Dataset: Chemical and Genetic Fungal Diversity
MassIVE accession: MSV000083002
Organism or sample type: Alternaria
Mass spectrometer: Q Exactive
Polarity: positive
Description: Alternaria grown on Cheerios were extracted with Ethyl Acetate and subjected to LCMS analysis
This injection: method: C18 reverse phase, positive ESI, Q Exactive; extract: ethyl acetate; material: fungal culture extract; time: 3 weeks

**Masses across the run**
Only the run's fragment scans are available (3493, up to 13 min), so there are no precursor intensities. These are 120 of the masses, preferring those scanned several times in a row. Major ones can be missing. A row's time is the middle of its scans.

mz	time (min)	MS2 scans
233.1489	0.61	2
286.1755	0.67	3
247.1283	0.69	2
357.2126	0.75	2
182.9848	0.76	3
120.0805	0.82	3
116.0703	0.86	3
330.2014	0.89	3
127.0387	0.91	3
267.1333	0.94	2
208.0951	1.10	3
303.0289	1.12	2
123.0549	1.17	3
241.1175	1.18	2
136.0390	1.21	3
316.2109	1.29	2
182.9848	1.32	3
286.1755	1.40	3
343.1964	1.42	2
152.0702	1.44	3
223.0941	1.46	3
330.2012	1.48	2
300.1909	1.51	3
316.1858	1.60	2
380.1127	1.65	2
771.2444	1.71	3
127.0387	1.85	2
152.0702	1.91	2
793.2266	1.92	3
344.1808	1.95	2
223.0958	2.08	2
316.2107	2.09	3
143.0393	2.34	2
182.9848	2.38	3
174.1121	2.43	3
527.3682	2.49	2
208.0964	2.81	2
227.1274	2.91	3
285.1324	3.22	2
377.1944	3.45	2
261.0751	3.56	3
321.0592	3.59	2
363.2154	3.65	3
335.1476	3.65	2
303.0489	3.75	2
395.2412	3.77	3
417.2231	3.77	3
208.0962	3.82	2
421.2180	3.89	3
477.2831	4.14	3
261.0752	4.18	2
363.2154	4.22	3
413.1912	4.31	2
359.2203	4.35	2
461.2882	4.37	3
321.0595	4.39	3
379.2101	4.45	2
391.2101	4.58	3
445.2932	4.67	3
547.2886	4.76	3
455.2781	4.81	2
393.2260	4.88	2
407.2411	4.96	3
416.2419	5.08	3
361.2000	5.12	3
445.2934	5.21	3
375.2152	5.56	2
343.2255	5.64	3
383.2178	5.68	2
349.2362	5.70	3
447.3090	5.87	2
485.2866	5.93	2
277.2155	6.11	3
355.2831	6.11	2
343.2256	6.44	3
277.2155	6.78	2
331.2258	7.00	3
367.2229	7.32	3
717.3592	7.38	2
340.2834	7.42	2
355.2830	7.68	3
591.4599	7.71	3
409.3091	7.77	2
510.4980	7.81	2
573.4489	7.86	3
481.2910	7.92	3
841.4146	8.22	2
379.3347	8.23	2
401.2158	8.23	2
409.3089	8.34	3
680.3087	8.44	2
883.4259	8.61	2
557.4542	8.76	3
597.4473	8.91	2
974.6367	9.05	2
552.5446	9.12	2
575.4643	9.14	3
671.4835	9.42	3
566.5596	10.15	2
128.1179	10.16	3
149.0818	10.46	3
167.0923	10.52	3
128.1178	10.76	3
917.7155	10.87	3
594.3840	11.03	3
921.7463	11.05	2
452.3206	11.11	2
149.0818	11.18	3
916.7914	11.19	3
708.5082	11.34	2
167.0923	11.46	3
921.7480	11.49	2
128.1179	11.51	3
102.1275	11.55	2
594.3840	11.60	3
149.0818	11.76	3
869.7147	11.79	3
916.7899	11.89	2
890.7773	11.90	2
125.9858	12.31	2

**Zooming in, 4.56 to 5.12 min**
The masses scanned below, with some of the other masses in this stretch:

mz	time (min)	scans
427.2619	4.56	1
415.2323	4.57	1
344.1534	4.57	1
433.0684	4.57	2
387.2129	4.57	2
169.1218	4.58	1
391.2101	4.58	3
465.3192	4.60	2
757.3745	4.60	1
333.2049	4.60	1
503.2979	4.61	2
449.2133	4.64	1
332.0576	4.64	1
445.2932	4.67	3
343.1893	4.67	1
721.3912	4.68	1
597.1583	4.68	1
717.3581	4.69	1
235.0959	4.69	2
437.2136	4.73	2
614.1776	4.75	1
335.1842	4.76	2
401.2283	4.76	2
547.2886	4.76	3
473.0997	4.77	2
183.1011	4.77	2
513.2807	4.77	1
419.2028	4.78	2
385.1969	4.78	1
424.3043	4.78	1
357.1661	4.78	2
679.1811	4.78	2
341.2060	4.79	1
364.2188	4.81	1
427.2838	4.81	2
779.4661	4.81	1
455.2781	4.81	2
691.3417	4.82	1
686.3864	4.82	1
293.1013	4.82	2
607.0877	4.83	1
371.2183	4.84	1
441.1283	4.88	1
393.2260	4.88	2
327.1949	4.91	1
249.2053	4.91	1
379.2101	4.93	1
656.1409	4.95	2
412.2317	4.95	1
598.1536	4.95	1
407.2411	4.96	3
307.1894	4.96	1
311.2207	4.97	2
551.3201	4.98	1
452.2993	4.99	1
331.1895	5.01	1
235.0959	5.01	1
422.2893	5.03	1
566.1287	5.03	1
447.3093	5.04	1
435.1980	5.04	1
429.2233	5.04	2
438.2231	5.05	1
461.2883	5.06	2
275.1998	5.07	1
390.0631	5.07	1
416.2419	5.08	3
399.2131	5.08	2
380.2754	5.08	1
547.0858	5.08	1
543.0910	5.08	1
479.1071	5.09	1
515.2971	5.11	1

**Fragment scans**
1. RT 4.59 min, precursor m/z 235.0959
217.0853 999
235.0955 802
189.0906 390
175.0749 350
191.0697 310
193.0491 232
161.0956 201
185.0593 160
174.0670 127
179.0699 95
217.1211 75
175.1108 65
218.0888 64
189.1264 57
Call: C13H15O4+; most likely C13H14O4 as [M+H]+. No structure assigned. (p = 0.83).
Fragment ions:
235.0955 = C13H15O4+ precursor
217.0853 = C13H13O3+ (loss of H2O)
193.0491 = C10H9O4+ (loss of C3H6)
191.0697 = C11H11O3+ (loss of C2H4O)
189.0906 = C12H13O2+ (loss of CH2O2)
185.0593 = C12H9O2+
179.0699 = C10H11O3+ (loss of C3H4O)
175.0749 = C11H11O2+ (loss of C2H4O2)
174.0670 = C11H10O2+•
161.0956 = C11H13O+ (loss of C2H2O3)

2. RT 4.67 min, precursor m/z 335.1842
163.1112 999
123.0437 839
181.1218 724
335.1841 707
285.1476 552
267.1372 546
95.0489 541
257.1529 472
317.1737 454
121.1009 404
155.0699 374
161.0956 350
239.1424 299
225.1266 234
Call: Composition C19H27O5+; not identified further. (p = 1.00).
Fragment ions:
335.1841 = C19H27O5+ precursor
317.1737 = C19H25O4+ (loss of H2O)
285.1476 = C18H21O3+
267.1372 = C18H19O2+
257.1529 = C17H21O2+ (loss of C2H6O3)
239.1424 = C17H19O+
225.1266 = C16H17O+
181.1218 = C11H17O2+ (loss of C8H10O3)
163.1112 = C11H15O+ (loss of C8H12O4)
161.0956 = C11H13O+ (loss of C8H14O4)
155.0699 = C8H11O3+ (loss of C11H16O2)
123.0437 = C7H7O2+
121.1009 = C9H13+
95.0489 = C6H7O+

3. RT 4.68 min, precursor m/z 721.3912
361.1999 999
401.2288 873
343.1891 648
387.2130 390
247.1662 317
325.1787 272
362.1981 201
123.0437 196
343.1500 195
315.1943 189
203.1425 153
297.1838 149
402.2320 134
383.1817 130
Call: Composition C42H57O10+; not identified further. This scan alone may not settle the call. (p = 0.93).
Fragment ions:
361.1999 = C21H29O5+
343.1891 = C21H27O4+
325.1787 = C21H25O3+
315.1943 = C20H27O3+
297.1838 = C20H25O2+
203.1425 = C14H19O+
123.0437 = C7H7O2+

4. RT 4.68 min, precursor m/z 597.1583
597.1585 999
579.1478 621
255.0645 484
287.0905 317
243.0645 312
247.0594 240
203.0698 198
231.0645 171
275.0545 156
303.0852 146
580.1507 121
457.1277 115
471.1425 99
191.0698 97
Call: Composition C30H29O13+; not identified further. (p = 0.93).
Fragment ions:
597.1585 = C30H29O13+ precursor
579.1478 = C30H27O12+ (loss of H2O)
471.1425 = C28H23O7+ (loss of C2H6O6)
457.1277 = C27H21O7+ (loss of C3H8O6)
303.0852 = C16H15O6+
287.0905 = C16H15O5+
275.0545 = C14H11O6+
255.0645 = C15H11O4+
247.0594 = C13H11O5+
243.0645 = C14H11O4+
231.0645 = C13H11O4+
203.0698 = C12H11O3+
191.0698 = C11H11O3+

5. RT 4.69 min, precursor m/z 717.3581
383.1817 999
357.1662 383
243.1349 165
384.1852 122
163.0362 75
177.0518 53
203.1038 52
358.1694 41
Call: Tentative formulas, best first: C40H54NaO10+ 0.57. If right, neutral C40H54O10, [M+Na]+. Under C40H54NaO10+: fragment formulas: 383.1817 C21H28NaO5+, 357.1662 C19H26NaO5+, 243.1349 C14H20NaO2+, 203.1038 C11H16NaO2+, 177.0518 C8H10NaO3+, 163.0362 C7H8NaO3+.

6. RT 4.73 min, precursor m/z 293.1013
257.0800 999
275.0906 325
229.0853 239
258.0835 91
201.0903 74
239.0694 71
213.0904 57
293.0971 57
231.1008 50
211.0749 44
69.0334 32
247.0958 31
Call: Neutral formula C15H16O6 ([M+H]+); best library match Altenuene, SMILES COc1cc(O)c2c(c1)C1=CC(O)C(O)CC1(C)OC2=O.
Fragment ions:
275.0906 = C15H15O5+ (loss of H2O)
257.0800 = C15H13O4+ (loss of 2 H2O)
239.0694 = C15H11O3+ (loss of 3 H2O)
231.1008 = C14H15O3+ (loss of CH2O3)
229.0853 = C14H13O3+ (loss of CH2O2 + H2O)
213.0904 = C14H13O2+ (loss of CH4O4)
211.0749 = C14H11O2+
201.0903 = C13H13O2+ (loss of C2H4O4)
69.0334 = C4H5O+

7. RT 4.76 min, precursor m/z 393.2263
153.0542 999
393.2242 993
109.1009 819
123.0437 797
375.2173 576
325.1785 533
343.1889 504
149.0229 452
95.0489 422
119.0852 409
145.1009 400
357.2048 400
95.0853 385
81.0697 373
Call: Composition C22H33O6+; not identified further. (p = 1.00).
Fragment ions:
393.2242 = C22H33O6+ precursor
357.2048 = C22H29O4+ (loss of 2 H2O)
343.1889 = C21H27O4+
325.1785 = C21H25O3+
153.0542 = C8H9O3+
149.0229 = C8H5O3+
145.1009 = C11H13+
123.0437 = C7H7O2+
119.0852 = C9H11+
109.1009 = C8H13+
95.0853 = C7H11+
95.0489 = C6H7O+
81.0697 = C6H9+

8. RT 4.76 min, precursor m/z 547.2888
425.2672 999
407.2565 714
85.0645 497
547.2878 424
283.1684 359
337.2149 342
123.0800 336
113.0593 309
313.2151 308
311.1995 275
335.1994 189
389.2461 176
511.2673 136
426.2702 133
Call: Best ion formula, uncertain: C30H43O9+. (p = 0.59).
Fragment ions:
547.2878 = C30H43O9+ precursor
511.2673 = C30H39O7+ (loss of 2 H2O)
425.2672 = C27H37O4+ (loss of C3H6O5)
407.2565 = C27H35O3+ (loss of C3H8O6)
389.2461 = C27H33O2+
337.2149 = C23H29O2+
335.1994 = C23H27O2+
313.2151 = C21H29O2+
311.1995 = C21H27O2+
283.1684 = C19H23O2+
123.0800 = C8H11O+
113.0593 = C6H9O2+
85.0645 = C5H9O+

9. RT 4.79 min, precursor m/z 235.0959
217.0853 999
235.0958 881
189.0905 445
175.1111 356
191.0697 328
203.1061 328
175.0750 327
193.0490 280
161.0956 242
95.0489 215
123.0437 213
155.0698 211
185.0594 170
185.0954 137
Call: Composition C13H15O4+; not identified further. (p = 1.00).
Fragment ions:
235.0958 = C13H15O4+ precursor
217.0853 = C13H13O3+ (loss of H2O)
193.0490 = C10H9O4+ (loss of C3H6)
191.0697 = C11H11O3+ (loss of C2H4O)
189.0905 = C12H13O2+ (loss of CH2O2)
185.0594 = C12H9O2+
175.0750 = C11H11O2+ (loss of C2H4O2)
161.0956 = C11H13O+ (loss of C2H2O3)
155.0698 = C8H11O3+ (loss of C5H4O)
123.0437 = C7H7O2+ (loss of C6H8O2)
95.0489 = C6H7O+ (loss of C7H8O3)

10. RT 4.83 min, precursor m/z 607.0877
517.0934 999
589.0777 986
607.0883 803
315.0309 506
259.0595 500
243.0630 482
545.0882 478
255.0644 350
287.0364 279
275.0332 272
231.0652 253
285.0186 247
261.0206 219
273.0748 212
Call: Precursor loses H2O to 589.0777.

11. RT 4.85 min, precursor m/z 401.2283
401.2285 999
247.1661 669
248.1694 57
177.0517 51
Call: C22H34NaO5+; most likely C22H34O5 as [M+Na]+. No structure assigned. (p = 1.00).
Possible structures for C22H34O5 [M+Na]+ (probability):
Tricycloalternarene 7b, COC1CCC2=C(CC3C(C(C)CCC(O)C(C)(C)O)=CCC3(C)O2)C1=O 9%
Tricycloalternarene 7a, COC1CCC(=O)C2=C1OC1(C)CC=C(C(C)CCC(O)C(C)(C)O)C1C2 7%
none of these 84%
Fragment ions:
401.2285 = C22H34NaO5+ precursor
247.1661 = C14H24NaO2+ (loss of C8H10O3)
177.0517 = C8H10NaO3+

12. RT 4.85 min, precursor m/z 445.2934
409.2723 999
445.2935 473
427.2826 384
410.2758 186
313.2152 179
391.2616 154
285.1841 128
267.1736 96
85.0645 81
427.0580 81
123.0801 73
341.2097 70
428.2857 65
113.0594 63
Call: Composition C27H41O5+; not identified further. (p = 1.00).
Fragment ions:
445.2935 = C27H41O5+ precursor
427.2826 = C27H39O4+ (loss of H2O)
409.2723 = C27H37O3+ (loss of 2 H2O)
391.2616 = C27H35O2+ (loss of 3 H2O)
341.2097 = C22H29O3+ (loss of C5H12O2)
313.2152 = C21H29O2+ (loss of C6H12O3)
285.1841 = C19H25O2+ (loss of C8H16O3)
267.1736 = C19H23O+ (loss of C8H18O4)
123.0801 = C8H11O+
113.0594 = C6H9O2+
85.0645 = C5H9O+

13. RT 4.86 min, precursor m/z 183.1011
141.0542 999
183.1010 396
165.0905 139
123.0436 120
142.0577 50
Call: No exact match. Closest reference: 2-Methyl-5-(prop-1-en-2-yl)cyclohex-3-enone, C=C(C)C1C=CC(C)C(=O)C1 ([M+H]+ 151.1117), shifted by +31.9898 (+O2). So [M+H]+ of C10H14O3. Most simply two more oxygens, position undetermined. Treat the relationship as a lead only.
Fragment ions:
183.1010 = C10H15O3+ precursor
165.0905 = C10H13O2+ (loss of H2O)
141.0542 = C7H9O3+ (loss of C3H6)
123.0436 = C7H7O2+ (loss of C3H8O)

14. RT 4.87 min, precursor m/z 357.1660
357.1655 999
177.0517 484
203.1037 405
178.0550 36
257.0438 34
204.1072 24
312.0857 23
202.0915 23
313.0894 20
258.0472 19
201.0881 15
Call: C19H26NaO5+; most likely C19H26O5 as [M+Na]+. No structure assigned. (p = 0.92).
Fragment ions:
357.1655 = C19H26NaO5+ precursor
203.1037 = C11H16NaO2+ (loss of C8H10O3)
177.0517 = C8H10NaO3+ (loss of C11H16O2)

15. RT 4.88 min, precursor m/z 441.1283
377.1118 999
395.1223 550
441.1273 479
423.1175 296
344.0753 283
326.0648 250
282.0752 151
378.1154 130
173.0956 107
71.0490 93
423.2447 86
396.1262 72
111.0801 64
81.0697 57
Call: C22H21N2O8+; most likely C22H20N2O8 as [M+H]+. No structure assigned. (p = 0.78).
Fragment ions:
441.1273 = C22H21N2O8+ precursor
423.1175 = C22H19N2O7+ (loss of H2O)
395.1223 = C21H19N2O6+ (loss of CH2O2)
377.1118 = C21H17N2O5+ (loss of CH2O2 + H2O)
344.0753 = C17H14NO7+ (loss of C5H7NO)
326.0648 = C17H12NO6+ (loss of C5H9NO2)
282.0752 = C16H12NO4+ (loss of C6H9NO4)
173.0956 = C12H13O+
111.0801 = C7H11O+
81.0697 = C6H9+
71.0490 = C4H7O+

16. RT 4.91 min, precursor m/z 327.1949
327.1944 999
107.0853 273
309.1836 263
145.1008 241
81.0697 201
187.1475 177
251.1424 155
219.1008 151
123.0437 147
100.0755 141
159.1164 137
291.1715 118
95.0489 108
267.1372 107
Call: Composition C21H27O3+; not identified further. (p = 1.00).
Fragment ions:
327.1944 = C21H27O3+ precursor
309.1836 = C21H25O2+ (loss of H2O)
267.1372 = C18H19O2+ (loss of C3H8O)
251.1424 = C18H19O+ (loss of C3H8O2)
219.1008 = C13H15O3+ (loss of C8H12)
187.1475 = C14H19+ (loss of C7H8O3)
159.1164 = C12H15+ (loss of C9H12O3)
145.1008 = C11H13+ (loss of C10H14O3)
123.0437 = C7H7O2+
107.0853 = C8H11+
95.0489 = C6H7O+
81.0697 = C6H9+

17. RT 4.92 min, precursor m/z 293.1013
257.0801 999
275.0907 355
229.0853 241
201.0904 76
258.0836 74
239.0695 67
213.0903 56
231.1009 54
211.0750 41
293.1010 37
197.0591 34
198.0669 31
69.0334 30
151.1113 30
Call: Neutral formula C15H16O6 ([M+H]+); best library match Altenuene, SMILES COc1cc(O)c2c(c1)C1=CC(O)C(O)CC1(C)OC2=O.
Fragment ions:
293.1010 = C15H17O6+ precursor
275.0907 = C15H15O5+ (loss of H2O)
257.0801 = C15H13O4+ (loss of 2 H2O)
239.0695 = C15H11O3+ (loss of 3 H2O)
231.1009 = C14H15O3+ (loss of CH2O3)
229.0853 = C14H13O3+ (loss of CH2O2 + H2O)
213.0903 = C14H13O2+ (loss of CH4O4)
211.0750 = C14H11O2+
201.0904 = C13H13O2+ (loss of C2H4O4)
197.0591 = C13H9O2+
69.0334 = C4H5O+

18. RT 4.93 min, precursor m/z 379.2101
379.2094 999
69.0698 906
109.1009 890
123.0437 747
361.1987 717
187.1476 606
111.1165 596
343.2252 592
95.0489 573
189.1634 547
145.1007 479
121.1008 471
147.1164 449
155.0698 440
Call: Composition C21H31O6+; not identified further. (p = 1.00).
Fragment ions:
379.2094 = C21H31O6+ precursor
189.1634 = C14H21+ (loss of C7H10O6)
187.1476 = C14H19+ (loss of C7H12O6)
155.0698 = C8H11O3+
147.1164 = C11H15+
145.1007 = C11H13+
123.0437 = C7H7O2+
121.1008 = C9H13+
111.1165 = C8H15+
109.1009 = C8H13+
95.0489 = C6H7O+
69.0698 = C5H9+

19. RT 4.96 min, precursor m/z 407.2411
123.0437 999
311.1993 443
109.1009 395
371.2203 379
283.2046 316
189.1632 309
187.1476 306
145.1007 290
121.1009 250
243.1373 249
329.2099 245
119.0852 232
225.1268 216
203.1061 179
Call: Composition C23H35O6+; not identified further. (p = 1.00).
Fragment ions:
371.2203 = C23H31O4+ (loss of 2 H2O)
329.2099 = C21H29O3+ (loss of C2H6O3)
311.1993 = C21H27O2+
283.2046 = C20H27O+ (loss of C3H8O5)
243.1373 = C16H19O2+ (loss of C7H16O4)
203.1061 = C13H15O2+
189.1632 = C14H21+
187.1476 = C14H19+
145.1007 = C11H13+
123.0437 = C7H7O2+
121.1009 = C9H13+
119.0852 = C9H11+
109.1009 = C8H13+

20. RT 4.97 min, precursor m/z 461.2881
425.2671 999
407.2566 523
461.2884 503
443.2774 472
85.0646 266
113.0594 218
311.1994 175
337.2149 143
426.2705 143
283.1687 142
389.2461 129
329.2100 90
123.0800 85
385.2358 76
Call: Composition C27H41O6+; not identified further. (p = 1.00).
Fragment ions:
461.2884 = C27H41O6+ precursor
443.2774 = C27H39O5+ (loss of H2O)
425.2671 = C27H37O4+ (loss of 2 H2O)
407.2566 = C27H35O3+ (loss of 3 H2O)
389.2461 = C27H33O2+
385.2358 = C24H33O4+ (loss of C3H8O2)
329.2100 = C21H29O3+ (loss of C6H12O3)
311.1994 = C21H27O2+ (loss of C6H14O4)
283.1687 = C19H23O2+ (loss of C8H18O4)
123.0800 = C8H11O+
113.0594 = C6H9O2+
85.0646 = C5H9O+

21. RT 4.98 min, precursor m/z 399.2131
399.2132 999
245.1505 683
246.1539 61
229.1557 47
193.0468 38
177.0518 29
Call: C22H32NaO5+; most likely C22H32O5 as [M+Na]+. No structure assigned. (p = 0.98).
Fragment ions:
399.2132 = C22H32NaO5+ precursor
245.1505 = C14H22NaO2+ (loss of C8H10O3)
229.1557 = C14H22NaO+ (loss of C8H10O4)
193.0468 = C8H10NaO4+
177.0518 = C8H10NaO3+

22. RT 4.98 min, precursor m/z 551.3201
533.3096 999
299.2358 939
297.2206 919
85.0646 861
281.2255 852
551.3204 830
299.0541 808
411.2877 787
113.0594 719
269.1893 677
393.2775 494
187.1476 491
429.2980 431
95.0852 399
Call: Composition C30H47O9+; not identified further. (p = 0.93).
Fragment ions:
551.3204 = C30H47O9+ precursor
533.3096 = C30H45O8+ (loss of H2O)
429.2980 = C27H41O4+ (loss of C3H6O5)
411.2877 = C27H39O3+ (loss of C3H8O6)
393.2775 = C27H37O2+
299.2358 = C21H31O+
299.0541 = C16H11O6+
297.2206 = C21H29O+
281.2255 = C21H29+
269.1893 = C19H25O+
187.1476 = C14H19+
113.0594 = C6H9O2+
95.0852 = C7H11+
85.0646 = C5H9O+

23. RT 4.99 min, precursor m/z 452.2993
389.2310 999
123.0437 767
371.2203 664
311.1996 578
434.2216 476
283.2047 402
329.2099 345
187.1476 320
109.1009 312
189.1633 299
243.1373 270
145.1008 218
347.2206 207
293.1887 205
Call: C25H42NO6+; most likely C25H38O6 as [M+NH4]+. No structure assigned. (p = 0.97).
Fragment ions:
389.2310 = C23H33O5+
371.2203 = C23H31O4+
347.2206 = C21H31O4+ (loss of C4H11NO2)
243.1373 = C16H19O2+
189.1633 = C14H21+
187.1476 = C14H19+
145.1008 = C11H13+
123.0437 = C7H7O2+
109.1009 = C8H13+

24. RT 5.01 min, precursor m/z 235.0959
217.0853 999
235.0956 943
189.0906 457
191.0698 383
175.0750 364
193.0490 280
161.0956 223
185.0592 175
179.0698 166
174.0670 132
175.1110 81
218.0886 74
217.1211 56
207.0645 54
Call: C13H15O4+; most likely C13H14O4 as [M+H]+. No structure assigned. (p = 0.83).
Fragment ions:
235.0956 = C13H15O4+ precursor
217.0853 = C13H13O3+ (loss of H2O)
207.0645 = C11H11O4+ (loss of C2H4)
193.0490 = C10H9O4+ (loss of C3H6)
191.0698 = C11H11O3+ (loss of C2H4O)
189.0906 = C12H13O2+ (loss of CH2O2)
185.0592 = C12H9O2+
179.0698 = C10H11O3+ (loss of C3H4O)
175.0750 = C11H11O2+ (loss of C2H4O2)
174.0670 = C11H10O2+•
161.0956 = C11H13O+ (loss of C2H2O3)

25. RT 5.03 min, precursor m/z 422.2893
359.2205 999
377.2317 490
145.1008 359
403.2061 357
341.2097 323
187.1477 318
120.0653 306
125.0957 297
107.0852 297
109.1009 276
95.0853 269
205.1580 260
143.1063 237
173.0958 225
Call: Composition C24H40NO5+; not identified further. (p = 0.96).
Fragment ions:
377.2317 = C22H33O5+ (loss of C2H7N)
359.2205 = C22H31O4+
341.2097 = C22H29O3+
205.1580 = C14H21O+
187.1477 = C14H19+
173.0958 = C12H13O+
145.1008 = C11H13+
143.1063 = C8H15O2+
125.0957 = C8H13O+
109.1009 = C8H13+
107.0852 = C8H11+
95.0853 = C7H11+

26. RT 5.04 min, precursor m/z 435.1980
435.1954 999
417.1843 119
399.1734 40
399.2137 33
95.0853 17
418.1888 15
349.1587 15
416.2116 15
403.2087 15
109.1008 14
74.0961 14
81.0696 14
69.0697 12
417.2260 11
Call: C21H32NaO8+; most likely C21H32O8 as [M+Na]+. No structure assigned.

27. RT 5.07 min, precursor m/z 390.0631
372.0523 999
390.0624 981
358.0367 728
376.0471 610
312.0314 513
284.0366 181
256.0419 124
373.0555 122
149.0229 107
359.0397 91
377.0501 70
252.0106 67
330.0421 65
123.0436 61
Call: C18H16NO7S+; most likely C18H15NO7S as [M+H]+. No structure assigned. (p = 0.81).
Fragment ions:
390.0624 = C18H16NO7S+ precursor
376.0471 = C17H14NO7S+ (loss of CH2)
372.0523 = C18H14NO6S+ (loss of H2O)
358.0367 = C17H12NO6S+ (loss of CH4O)
330.0421 = C16H12NO5S+ (loss of C2H4O2)
312.0314 = C16H10NO4S+ (loss of C2H6O3)
284.0366 = C15H10NO3S+ (loss of C3H6O4)
256.0419 = C14H10NO2S+ (loss of C4H6O5)
149.0229 = C8H5O3+
123.0436 = C7H7O2+

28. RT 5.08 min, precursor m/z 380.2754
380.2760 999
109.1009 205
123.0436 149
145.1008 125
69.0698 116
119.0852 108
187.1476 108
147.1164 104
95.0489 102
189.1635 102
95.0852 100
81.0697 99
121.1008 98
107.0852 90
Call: Low-mass fragments fit 147.1164 C11H15+, 145.1008 C11H13+, 123.0436 C7H7O2+, 121.1008 C9H13+, 119.0852 C9H11+, 109.1009 C8H13+, 107.0852 C8H11+, 95.0852 C7H11+, 95.0489 C6H7O+, 81.0697 C6H9+, 69.0698 C5H9+.

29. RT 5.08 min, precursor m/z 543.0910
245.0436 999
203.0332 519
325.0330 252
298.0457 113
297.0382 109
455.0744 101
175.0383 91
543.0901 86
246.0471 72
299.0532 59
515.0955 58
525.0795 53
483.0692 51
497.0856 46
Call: C29H19O11+; most likely C29H18O11 as [M+H]+. No structure assigned. (p = 0.89).
Fragment ions:
543.0901 = C29H19O11+ precursor
525.0795 = C29H17O10+ (loss of H2O)
515.0955 = C28H19O10+ (loss of CO)
497.0856 = C28H17O9+ (loss of CH2O2)
483.0692 = C27H15O9+ (loss of C2H4O2)
455.0744 = C26H15O8+ (loss of C3H4O3)
325.0330 = C17H9O7+
299.0532 = C16H11O6+
298.0457 = C16H10O6+•
297.0382 = C16H9O6+
245.0436 = C13H9O5+
203.0332 = C11H7O4+
175.0383 = C10H7O3+

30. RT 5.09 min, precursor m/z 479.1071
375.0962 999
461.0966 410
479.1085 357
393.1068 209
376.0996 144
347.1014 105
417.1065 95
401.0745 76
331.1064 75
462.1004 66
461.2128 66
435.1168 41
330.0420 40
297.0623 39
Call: Likely iron adduct ion: FeC17H29NO11+. (p = 0.63)

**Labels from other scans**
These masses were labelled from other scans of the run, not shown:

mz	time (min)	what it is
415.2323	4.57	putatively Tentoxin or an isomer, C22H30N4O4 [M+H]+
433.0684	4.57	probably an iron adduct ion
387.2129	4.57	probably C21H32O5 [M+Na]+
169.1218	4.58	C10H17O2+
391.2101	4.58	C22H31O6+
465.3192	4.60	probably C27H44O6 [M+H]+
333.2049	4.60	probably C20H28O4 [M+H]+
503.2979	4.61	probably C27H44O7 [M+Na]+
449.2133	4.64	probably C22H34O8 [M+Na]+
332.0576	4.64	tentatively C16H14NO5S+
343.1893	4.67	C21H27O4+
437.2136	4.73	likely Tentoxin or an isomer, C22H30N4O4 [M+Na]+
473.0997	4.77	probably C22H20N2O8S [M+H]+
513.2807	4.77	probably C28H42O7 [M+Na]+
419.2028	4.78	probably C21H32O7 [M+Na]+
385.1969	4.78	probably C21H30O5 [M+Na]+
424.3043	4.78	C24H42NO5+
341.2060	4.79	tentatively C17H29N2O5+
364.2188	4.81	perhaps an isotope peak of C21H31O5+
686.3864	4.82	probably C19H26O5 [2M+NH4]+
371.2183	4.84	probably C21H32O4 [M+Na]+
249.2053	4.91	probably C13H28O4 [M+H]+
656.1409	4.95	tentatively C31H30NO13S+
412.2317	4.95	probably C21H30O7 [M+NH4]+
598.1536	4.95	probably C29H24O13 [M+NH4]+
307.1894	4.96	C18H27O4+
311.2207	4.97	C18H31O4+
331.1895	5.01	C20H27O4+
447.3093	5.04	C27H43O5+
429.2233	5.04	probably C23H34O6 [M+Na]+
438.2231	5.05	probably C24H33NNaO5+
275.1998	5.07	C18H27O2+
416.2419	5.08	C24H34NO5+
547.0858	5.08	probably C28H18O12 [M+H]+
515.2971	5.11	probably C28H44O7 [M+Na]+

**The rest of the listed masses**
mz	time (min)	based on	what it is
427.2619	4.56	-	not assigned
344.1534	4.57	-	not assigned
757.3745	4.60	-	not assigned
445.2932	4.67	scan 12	C27H41O5+
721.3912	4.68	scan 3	probably C42H57O10+
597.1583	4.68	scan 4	C30H29O13+
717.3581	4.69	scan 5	not assigned
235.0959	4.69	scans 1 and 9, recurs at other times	probably C13H14O4 [M+H]+ (perhaps background, or a peak's tail)
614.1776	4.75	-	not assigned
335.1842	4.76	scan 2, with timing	probably [M+H]+ of the molecule that gives 357.1661 (C19H26O5)
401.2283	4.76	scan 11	probably C22H34O5 [M+Na]+
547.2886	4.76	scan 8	tentatively C30H43O9+
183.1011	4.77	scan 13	probably C10H14O3 [M+H]+
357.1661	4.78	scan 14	probably C19H26O5 [M+Na]+
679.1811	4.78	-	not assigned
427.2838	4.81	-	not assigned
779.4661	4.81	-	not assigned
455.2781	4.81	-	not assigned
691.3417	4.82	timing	probably [2M+Na]+ of the molecule that gives 357.1661 (C19H26O5)
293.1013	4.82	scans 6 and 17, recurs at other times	putatively Altenuene, C15H16O6 [M+H]+ (perhaps background, or a peak's tail)
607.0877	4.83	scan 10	not assigned
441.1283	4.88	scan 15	probably C22H20N2O8 [M+H]+
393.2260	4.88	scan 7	C22H33O6+
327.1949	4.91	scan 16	C21H27O3+
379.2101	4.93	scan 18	C21H31O6+
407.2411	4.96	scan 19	C23H35O6+
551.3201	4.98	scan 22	C30H47O9+
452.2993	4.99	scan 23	probably C25H38O6 [M+NH4]+
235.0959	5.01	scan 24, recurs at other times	probably C13H14O4 [M+H]+ (perhaps background, or a peak's tail)
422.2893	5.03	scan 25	C24H40NO5+
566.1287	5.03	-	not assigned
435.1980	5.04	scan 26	probably C21H32O8 [M+Na]+
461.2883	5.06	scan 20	C27H41O6+
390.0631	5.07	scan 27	probably C18H15NO7S [M+H]+
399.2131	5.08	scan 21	probably C22H32O5 [M+Na]+
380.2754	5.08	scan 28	not assigned
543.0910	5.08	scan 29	probably C29H18O11 [M+H]+
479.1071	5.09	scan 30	probably an iron adduct ion

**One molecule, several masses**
- At 4.78 min, 3 masses probably come from one molecule, C19H26O5: 357.1661 [M+Na]+, 335.1842 [M+H]+ and 691.3417 [2M+Na]+.